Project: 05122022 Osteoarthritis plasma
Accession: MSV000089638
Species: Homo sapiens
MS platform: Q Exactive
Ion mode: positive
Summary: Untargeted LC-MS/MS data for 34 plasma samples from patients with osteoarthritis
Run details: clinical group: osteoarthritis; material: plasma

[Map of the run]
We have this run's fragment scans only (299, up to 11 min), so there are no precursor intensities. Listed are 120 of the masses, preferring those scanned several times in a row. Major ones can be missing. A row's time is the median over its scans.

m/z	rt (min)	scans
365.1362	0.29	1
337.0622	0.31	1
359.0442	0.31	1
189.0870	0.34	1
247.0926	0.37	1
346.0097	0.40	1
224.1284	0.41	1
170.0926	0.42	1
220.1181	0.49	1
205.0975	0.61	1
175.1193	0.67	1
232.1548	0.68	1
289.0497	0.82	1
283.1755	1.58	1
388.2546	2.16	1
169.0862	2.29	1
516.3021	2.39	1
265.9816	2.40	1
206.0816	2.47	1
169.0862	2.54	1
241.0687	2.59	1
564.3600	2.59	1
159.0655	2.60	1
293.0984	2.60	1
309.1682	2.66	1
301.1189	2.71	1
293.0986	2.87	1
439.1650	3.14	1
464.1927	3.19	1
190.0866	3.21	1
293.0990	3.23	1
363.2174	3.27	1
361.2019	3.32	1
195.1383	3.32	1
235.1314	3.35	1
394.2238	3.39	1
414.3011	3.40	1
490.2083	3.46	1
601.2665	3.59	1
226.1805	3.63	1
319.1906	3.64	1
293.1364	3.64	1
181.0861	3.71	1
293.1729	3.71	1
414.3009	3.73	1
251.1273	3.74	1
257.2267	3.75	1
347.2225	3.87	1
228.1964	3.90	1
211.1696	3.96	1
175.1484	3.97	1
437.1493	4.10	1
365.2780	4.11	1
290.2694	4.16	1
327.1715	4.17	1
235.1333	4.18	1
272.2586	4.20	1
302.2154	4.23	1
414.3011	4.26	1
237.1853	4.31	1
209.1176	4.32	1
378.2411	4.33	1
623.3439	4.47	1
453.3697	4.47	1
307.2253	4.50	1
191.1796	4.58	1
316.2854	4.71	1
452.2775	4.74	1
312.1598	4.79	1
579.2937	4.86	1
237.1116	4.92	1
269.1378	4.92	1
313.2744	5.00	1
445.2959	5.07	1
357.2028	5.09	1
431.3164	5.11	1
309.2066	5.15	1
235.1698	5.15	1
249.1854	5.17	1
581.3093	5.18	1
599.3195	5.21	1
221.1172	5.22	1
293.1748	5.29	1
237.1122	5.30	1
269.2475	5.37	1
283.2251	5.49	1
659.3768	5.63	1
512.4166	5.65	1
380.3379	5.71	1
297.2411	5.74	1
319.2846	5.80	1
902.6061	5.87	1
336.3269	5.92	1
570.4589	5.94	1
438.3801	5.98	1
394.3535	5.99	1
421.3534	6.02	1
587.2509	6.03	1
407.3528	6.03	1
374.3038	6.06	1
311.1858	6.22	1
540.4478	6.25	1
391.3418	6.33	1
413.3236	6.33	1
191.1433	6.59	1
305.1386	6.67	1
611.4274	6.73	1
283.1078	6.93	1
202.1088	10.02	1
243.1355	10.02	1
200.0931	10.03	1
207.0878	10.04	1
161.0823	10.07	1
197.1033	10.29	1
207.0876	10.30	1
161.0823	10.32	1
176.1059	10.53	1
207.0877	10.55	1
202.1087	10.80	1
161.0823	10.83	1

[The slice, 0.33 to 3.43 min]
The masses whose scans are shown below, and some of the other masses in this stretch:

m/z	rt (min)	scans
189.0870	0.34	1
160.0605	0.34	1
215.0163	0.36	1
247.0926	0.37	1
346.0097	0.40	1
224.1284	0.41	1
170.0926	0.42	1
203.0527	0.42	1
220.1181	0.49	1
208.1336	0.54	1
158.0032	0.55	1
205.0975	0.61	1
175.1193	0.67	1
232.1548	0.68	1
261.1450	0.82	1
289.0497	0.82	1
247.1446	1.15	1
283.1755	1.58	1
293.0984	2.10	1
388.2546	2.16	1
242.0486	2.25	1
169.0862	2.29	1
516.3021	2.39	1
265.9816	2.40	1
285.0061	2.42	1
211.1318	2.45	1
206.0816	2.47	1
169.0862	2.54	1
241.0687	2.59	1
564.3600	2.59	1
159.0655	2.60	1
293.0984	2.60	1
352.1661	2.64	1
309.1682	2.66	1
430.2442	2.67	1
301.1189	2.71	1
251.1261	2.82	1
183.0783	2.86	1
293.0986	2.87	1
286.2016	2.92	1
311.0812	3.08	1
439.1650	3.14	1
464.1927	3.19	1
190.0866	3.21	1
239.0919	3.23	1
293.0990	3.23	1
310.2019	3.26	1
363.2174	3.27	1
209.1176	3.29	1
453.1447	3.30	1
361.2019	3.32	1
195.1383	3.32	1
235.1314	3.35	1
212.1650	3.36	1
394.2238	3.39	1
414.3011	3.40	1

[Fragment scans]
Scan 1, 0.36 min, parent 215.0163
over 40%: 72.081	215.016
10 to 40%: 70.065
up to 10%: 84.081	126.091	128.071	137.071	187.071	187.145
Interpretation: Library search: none. Formula: undetermined.

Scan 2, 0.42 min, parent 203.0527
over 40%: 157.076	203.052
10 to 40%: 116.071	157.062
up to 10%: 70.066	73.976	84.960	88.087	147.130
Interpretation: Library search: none. Formula: undetermined. By mass alone: 157.076 C10H9N2+.

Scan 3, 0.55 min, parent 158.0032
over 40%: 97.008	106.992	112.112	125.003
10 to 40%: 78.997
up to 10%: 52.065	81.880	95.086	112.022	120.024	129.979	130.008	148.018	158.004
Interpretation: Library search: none. Formula: undetermined.

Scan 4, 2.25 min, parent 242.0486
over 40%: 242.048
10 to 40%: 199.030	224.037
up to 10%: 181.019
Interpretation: C10H12NO4S+; most likely C10H11NO4S as [M+H]+. No structure assigned.
Peak assignments:
  181.019 C8H7NO2S+•
  199.030 C8H9NO3S+•
  224.037 C10H10NO3S+
  242.048 precursor

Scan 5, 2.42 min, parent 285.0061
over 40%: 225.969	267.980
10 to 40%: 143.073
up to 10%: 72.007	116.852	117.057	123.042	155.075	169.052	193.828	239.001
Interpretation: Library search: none. Formula: undetermined. Precursor loses NH3 to 267.980.

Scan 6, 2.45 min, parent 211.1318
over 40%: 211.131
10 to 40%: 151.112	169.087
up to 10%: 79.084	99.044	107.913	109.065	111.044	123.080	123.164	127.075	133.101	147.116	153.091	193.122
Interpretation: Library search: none. Formula: undetermined. Precursor loses CH2O2 + H2O to 147.116. By mass alone: 169.087 C9H13O3+, 153.091 C9H13O2+, 151.112 C10H15O+, 133.101 C10H13+, 127.075 C7H11O2+, 123.080 C8H11O+, 111.044 C6H7O2+, 109.065 C7H9O+, 99.044 C5H7O2+.

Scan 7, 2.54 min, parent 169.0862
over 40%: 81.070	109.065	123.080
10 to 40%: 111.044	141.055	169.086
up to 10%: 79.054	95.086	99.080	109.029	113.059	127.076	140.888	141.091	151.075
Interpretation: C9H13O3+; most likely C9H12O3 as [M+H]+. No structure assigned.
Chance of each structure for C9H12O3 [M+H]+:
  3-methyl-2-(3-oxobutyl)-2H-furan-5-one, CC(=O)CCC1OC(=O)C=C1C 0.24
  CC(=O)CCC1=C(C)COC1=O (in silico) 0.08
  3,5-dimethyl-5-(2-oxopropyl)furan-2-one, CC(=O)CC1(C)C=C(C)C(=O)O1 0.05
  2-(3-oxobutyl)cyclopentane-1,3-dione, CC(=O)CCC1C(=O)CCC1=O 0.03
  something else 0.60
Peak assignments:
  79.054 C6H7+
  81.070 C6H9+
  95.086 C7H11+
  99.080 C6H11O+
  109.029 C6H5O2+
  109.065 C7H9O+
  111.044 C6H7O2+
  123.080 C8H11O+
  127.076 C7H11O2+
  141.055 C7H9O3+
  141.091 C8H13O2+
  151.075 C9H11O2+
  169.086 precursor

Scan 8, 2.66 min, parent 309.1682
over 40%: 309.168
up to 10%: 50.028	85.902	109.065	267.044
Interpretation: Tentative composition C15H26NaO5+. Another ion of the same compound would help confirm this.

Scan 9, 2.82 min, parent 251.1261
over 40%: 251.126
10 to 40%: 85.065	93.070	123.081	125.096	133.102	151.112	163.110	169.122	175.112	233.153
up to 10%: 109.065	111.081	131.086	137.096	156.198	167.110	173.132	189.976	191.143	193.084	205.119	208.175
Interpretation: Tentative composition C12H20NaO4+. A better scan would help confirm this.
Peak assignments:
  85.065 C5H9O+
  93.070 C7H9+
  109.065 C7H9O+
  111.081 C7H11O+
  123.081 C8H11O+
  125.096 C8H13O+
  131.086 C10H11+
  133.102 C10H13+
  137.096 C9H13O+
  151.112 C10H15O+
  163.110 C9H16NaO+
  169.122 C10H17O2+
  175.112 C12H15O+
  193.084 C9H14NaO3+
  205.119 C11H18NaO2+
  251.126 precursor

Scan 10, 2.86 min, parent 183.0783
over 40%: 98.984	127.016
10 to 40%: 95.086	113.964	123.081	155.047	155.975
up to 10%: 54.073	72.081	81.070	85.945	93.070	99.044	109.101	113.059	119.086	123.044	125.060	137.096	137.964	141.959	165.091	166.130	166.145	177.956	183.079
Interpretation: [M+H]+ of C6H15O4P; a weak lead is Triethyl phosphate, CCOP(=O)(OCC)OCC or something close to it. A better scan would help confirm this.
Chance of each structure for C6H15O4P [M+H]+:
  Triethyl phosphate, CCOP(=O)(OCC)OCC 0.45
  something else 0.55
Peak assignments:
  98.984 H4O4P+
  127.016 C2H8O4P+
  155.047 C4H12O4P+
  183.079 precursor

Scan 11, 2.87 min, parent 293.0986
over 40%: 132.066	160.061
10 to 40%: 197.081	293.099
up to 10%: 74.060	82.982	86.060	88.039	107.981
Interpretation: EDTA, O=C(O)CN(CCN(CC(=O)O)CC(=O)O)CC(=O)O; C10H16N2O8, [M+H]+. No standard was run.
Chance of each structure for C10H16N2O8 [M+H]+:
  EDTA, O=C(O)CN(CCN(CC(=O)O)CC(=O)O)CC(=O)O 0.91
  something else 0.09
Peak assignments:
  74.060 C3H8NO+
  86.060 C4H8NO+
  88.039 C3H6NO2+
  132.066 C5H10NO3+
  160.061 C6H10NO4+ (piece *CCN(CC(=O)O)CC(=O)O)
  293.099 precursor

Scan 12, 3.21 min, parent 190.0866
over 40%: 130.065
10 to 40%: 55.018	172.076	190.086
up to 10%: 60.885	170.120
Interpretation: C11H12NO2+; most likely C11H11NO2 as [M+H]+. No structure assigned. Likely class: Indoles and derivatives.
Chance of each structure for C11H11NO2 [M+H]+:
  Indole-3-propionic acid, O=C(O)CCc1c[nH]c2ccccc12 0.44
  something else 0.56
Peak assignments:
  55.018 C3H3O+
  130.065 C9H8N+
  172.076 C11H10NO+
  190.086 precursor

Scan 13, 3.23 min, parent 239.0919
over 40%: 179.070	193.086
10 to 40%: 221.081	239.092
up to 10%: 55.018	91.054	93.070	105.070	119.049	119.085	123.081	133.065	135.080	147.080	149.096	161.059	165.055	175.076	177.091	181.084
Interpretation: C12H15O5+; most likely C12H14O5 as [M+H]+. No structure assigned.
Chance of each structure for C12H14O5 [M+H]+:
  3-carboxy-4-methyl-5-propylene-2-furanpropanoic acid, CC=Cc1oc(CCC(=O)O)c(C(=O)O)c1C 0.36
  3,4-dimethyl-5-carboxyethyl-2-furanacrylic acid, Cc1c(C=CC(=O)O)oc(CCC(=O)O)c1C 0.05
  something else 0.59
Peak assignments:
  165.055 C9H9O3+
  179.070 C10H11O3+
  193.086 C11H13O3+
  221.081 C12H13O4+
  239.092 precursor

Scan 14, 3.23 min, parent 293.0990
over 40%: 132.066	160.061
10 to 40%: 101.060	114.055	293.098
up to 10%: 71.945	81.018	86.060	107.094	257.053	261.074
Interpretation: Likely EDTA, O=C(O)CN(CCN(CC(=O)O)CC(=O)O)CC(=O)O or a close isomer (C10H16N2O8, [M+H]+).
Chance of each structure for C10H16N2O8 [M+H]+:
  EDTA, O=C(O)CN(CCN(CC(=O)O)CC(=O)O)CC(=O)O 0.46
  something else 0.54
Peak assignments:
  86.060 C4H8NO+
  101.060 C5H9O2+
  114.055 C5H8NO2+
  132.066 C5H10NO3+
  160.061 C6H10NO4+
  293.098 precursor

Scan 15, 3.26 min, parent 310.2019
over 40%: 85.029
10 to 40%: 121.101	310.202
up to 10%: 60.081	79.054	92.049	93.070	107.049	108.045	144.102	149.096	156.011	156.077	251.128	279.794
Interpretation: CAR 10:3, C17H27NO4, [M+H]+; acylcarnitine by its class-specific fragments. The chain is known only by its carbons and double bonds.
Peak assignments:
  60.081 C3H10N+
  79.054 C6H7+
  85.029 C4H5O2+
  93.070 C7H9+
  121.101 C9H13+
  149.096 C10H13O+
  251.128 C14H19O4+
  310.202 precursor

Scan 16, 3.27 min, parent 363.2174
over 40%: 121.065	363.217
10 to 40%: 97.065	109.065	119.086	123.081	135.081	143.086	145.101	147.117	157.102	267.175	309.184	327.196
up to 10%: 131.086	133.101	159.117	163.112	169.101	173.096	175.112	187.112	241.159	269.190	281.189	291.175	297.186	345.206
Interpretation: [M+H]+, C21H30O5, CC12CCC(=O)C=C1CCC1C2C(O)CC2(C)C1CCC2(O)C(=O)CO, Hydrocortisone [level 2].
Peak assignments:
  97.065 C6H9O+
  109.065 C7H9O+
  119.086 C9H11+
  121.065 C8H9O+
  123.081 C8H11O+
  131.086 C10H11+
  135.081 C9H11O+
  143.086 C11H11+
  145.101 C11H13+
  147.117 C11H15+
  157.102 C12H13+
  159.117 C12H15+
  163.112 C11H15O+
  169.101 C13H13+
  173.096 C12H13O+
  175.112 C12H15O+
  187.112 C13H15O+
  241.159 C17H21O+
  267.175 C19H23O+
  269.190 C19H25O+
  291.175 C21H23O+
  297.186 C20H25O2+
  327.196 C21H27O3+
  345.206 C21H29O4+
  363.217 precursor

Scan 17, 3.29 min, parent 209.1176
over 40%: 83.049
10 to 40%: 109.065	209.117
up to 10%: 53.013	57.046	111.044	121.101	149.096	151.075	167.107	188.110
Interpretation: Composition C12H17O3+; not identified further.
Peak assignments:
  83.049 C5H7O+
  109.065 C7H9O+
  111.044 C6H7O2+
  121.101 C9H13+
  149.096 C10H13O+
  151.075 C9H11O2+
  167.107 C10H15O2+
  209.117 precursor

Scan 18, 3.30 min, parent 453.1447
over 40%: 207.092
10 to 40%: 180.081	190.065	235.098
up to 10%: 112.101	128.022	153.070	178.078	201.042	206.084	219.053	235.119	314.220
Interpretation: Composition C22H22ClN6O3+; not identified further.
Peak assignments:
  180.081 C13H10N+
  190.065 C14H8N+
  207.092 C14H11N2+
  219.053 C8H12ClN2O3+
  235.098 C14H11N4+

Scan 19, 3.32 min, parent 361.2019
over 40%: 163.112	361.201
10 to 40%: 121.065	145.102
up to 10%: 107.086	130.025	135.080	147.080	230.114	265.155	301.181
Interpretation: [M+H]+ of C21H28O5; best candidate, uncertain: Cortisone, CC12CCC(=O)C=C1CCC1C2C(=O)CC2(C)C1CCC2(O)C(=O)CO. Likely class: Steroids and steroid derivatives.
Chance of each structure for C21H28O5 [M+H]+:
  Cortisone, CC12CCC(=O)C=C1CCC1C2C(=O)CC2(C)C1CCC2(O)C(=O)CO 0.66
  something else 0.34
Peak assignments:
  107.086 C8H11+
  121.065 C8H9O+
  135.080 C9H11O+
  145.102 C11H13+
  147.080 C10H11O+
  163.112 C11H15O+
  301.181 C19H25O3+
  361.201 precursor

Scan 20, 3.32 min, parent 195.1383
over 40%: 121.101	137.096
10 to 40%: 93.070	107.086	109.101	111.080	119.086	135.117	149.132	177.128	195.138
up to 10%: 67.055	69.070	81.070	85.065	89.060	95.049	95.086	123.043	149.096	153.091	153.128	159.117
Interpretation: Composition C12H19O2+; not identified further.
Peak assignments:
  69.070 C5H9+
  85.065 C5H9O+
  93.070 C7H9+
  95.086 C7H11+
  107.086 C8H11+
  109.101 C8H13+
  111.080 C7H11O+
  119.086 C9H11+
  121.101 C9H13+
  135.117 C10H15+
  137.096 C9H13O+
  149.096 C10H13O+
  149.132 C11H17+
  153.091 C9H13O2+
  153.128 C10H17O+
  159.117 C12H15+
  177.128 C12H17O+
  195.138 precursor

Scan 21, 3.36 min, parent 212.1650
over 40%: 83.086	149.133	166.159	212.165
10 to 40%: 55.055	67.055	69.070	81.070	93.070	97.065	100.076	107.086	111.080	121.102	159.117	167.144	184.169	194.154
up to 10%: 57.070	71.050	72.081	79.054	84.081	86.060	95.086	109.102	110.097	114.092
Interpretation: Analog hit: Dodecanedioic acid | O=C(O)CCCCCCCCCCC(=O)O | [M+H-H2O]+ | delta -0.9840 | +HN -O. Ion formula C12H22NO2+. Treat the relationship as a lead only.
Peak assignments:
  55.055 C4H7+
  57.070 C4H9+
  67.055 C5H7+
  69.070 C5H9+
  71.050 C4H7O+
  79.054 C6H7+
  81.070 C6H9+
  83.086 C6H11+
  84.081 C5H10N+
  93.070 C7H9+
  95.086 C7H11+
  97.065 C6H9O+
  107.086 C8H11+
  109.102 C8H13+
  110.097 C7H12N+
  111.080 C7H11O+
  114.092 C6H12NO+
  121.102 C9H13+
  149.133 C11H17+
  159.117 C12H15+
  166.159 C11H20N+
  167.144 C11H19O+
  212.165 precursor

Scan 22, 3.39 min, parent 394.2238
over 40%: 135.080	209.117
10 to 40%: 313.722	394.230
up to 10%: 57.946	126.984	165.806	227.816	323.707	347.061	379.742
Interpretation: [M+NH4]+ of C21H28O6, probably Bisphenol A bis(2,3-dihydroxypropyl) ether, CC(C)(c1ccc(OCC(O)CO)cc1)c1ccc(OCC(O)CO)cc1.
Chance of each structure for C21H28O6 [M+NH4]+:
  Bisphenol A bis(2,3-dihydroxypropyl) ether, CC(C)(c1ccc(OCC(O)CO)cc1)c1ccc(OCC(O)CO)cc1 0.75
  something else 0.25
Peak assignments:
  135.080 C9H11O+
  209.117 C12H17O3+ (piece *C(C)(C)c1ccc(OCC(O)CO)cc1)

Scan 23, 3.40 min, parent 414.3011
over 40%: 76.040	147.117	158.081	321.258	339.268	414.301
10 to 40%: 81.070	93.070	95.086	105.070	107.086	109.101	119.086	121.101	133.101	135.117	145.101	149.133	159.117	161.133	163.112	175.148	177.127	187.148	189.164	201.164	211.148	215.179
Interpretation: Putatively Glycoursodeoxycholic acid (C26H43NO5, [M+H-2H2O]+): CC(CCC(=O)NCC(=O)O)C1CCC2C3C(O)CC4CC(O)CCC4(C)C3CCC12C.
Peak assignments:
  76.040 C2H6NO2+
  81.070 C6H9+
  93.070 C7H9+
  95.086 C7H11+
  105.070 C8H9+
  107.086 C8H11+
  109.101 C8H13+
  119.086 C9H11+
  121.101 C9H13+
  133.101 C10H13+
  135.117 C10H15+
  145.101 C11H13+
  147.117 C11H15+
  149.133 C11H17+
  158.081 C7H12NO3+ (piece *C(C)CCC(=O)NCC(=O)O)
  159.117 C12H15+
  161.133 C12H17+
  163.112 C11H15O+
  175.148 C13H19+
  177.127 C12H17O+
  187.148 C14H19+
  189.164 C14H21+
  201.164 C15H21+
  211.148 C16H19+
  215.179 C16H23+
  321.258 C24H33+
  339.268 C24H35O+
  414.301 precursor

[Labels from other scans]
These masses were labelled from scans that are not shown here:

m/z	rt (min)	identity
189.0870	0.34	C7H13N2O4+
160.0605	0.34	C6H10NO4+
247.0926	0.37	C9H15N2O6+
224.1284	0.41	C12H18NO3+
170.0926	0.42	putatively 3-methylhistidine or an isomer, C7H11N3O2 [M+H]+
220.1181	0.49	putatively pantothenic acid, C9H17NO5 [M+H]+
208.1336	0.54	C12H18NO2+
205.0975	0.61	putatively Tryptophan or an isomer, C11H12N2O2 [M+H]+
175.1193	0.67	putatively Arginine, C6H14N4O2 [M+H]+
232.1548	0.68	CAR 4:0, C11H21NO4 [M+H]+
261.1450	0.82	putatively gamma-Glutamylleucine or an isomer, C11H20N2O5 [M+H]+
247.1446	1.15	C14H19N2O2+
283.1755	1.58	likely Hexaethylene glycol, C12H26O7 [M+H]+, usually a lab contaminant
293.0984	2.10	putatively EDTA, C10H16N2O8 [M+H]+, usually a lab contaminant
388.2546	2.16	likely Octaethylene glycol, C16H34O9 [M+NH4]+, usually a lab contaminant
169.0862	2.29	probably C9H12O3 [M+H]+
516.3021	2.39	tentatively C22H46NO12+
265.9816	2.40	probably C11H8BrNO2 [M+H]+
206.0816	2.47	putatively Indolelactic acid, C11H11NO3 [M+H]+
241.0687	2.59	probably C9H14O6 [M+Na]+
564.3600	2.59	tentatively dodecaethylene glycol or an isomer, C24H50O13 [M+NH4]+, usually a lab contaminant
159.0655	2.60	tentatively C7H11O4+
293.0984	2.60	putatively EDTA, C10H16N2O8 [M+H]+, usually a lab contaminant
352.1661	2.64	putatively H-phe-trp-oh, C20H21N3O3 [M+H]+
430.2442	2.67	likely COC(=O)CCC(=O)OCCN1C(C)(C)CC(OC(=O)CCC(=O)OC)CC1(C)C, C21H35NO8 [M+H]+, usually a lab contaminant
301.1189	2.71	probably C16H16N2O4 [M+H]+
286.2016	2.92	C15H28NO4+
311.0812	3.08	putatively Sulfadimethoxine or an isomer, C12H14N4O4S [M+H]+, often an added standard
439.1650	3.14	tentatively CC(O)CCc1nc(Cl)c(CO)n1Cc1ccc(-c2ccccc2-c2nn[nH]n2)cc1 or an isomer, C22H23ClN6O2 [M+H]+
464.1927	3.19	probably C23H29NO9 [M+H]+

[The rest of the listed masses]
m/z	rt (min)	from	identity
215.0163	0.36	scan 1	not assigned
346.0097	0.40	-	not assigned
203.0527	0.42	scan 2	not assigned
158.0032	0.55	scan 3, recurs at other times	not assigned (perhaps background, or a peak's tail)
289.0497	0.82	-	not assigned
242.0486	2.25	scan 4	probably C10H11NO4S [M+H]+
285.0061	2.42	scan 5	not assigned
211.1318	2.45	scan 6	not assigned
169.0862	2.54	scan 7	probably C9H12O3 [M+H]+
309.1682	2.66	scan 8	tentatively C15H26NaO5+
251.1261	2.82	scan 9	tentatively C12H20NaO4+
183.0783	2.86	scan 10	tentatively Triethyl phosphate or an isomer, C6H15O4P [M+H]+, usually a lab contaminant
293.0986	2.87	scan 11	EDTA, C10H16N2O8 [M+H]+, usually a lab contaminant
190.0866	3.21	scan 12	probably C11H11NO2 [M+H]+
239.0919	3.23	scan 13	probably C12H14O5 [M+H]+
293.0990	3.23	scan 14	likely EDTA or an isomer, C10H16N2O8 [M+H]+, usually a lab contaminant
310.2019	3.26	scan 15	CAR 10:3, C17H27NO4 [M+H]+
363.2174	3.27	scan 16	putatively Hydrocortisone, C21H30O5 [M+H]+
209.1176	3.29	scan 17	C12H17O3+
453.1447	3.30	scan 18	C22H22ClN6O3+
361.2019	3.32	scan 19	tentatively Cortisone, C21H28O5 [M+H]+
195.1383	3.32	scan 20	C12H19O2+
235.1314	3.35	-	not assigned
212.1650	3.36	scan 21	C12H22NO2+
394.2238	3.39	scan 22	likely Bisphenol A bis(2,3-dihydroxypropyl) ether, C21H28O6 [M+NH4]+, usually a lab contaminant
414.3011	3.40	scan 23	putatively Glycoursodeoxycholic acid, C26H43NO5 [M+H-2H2O]+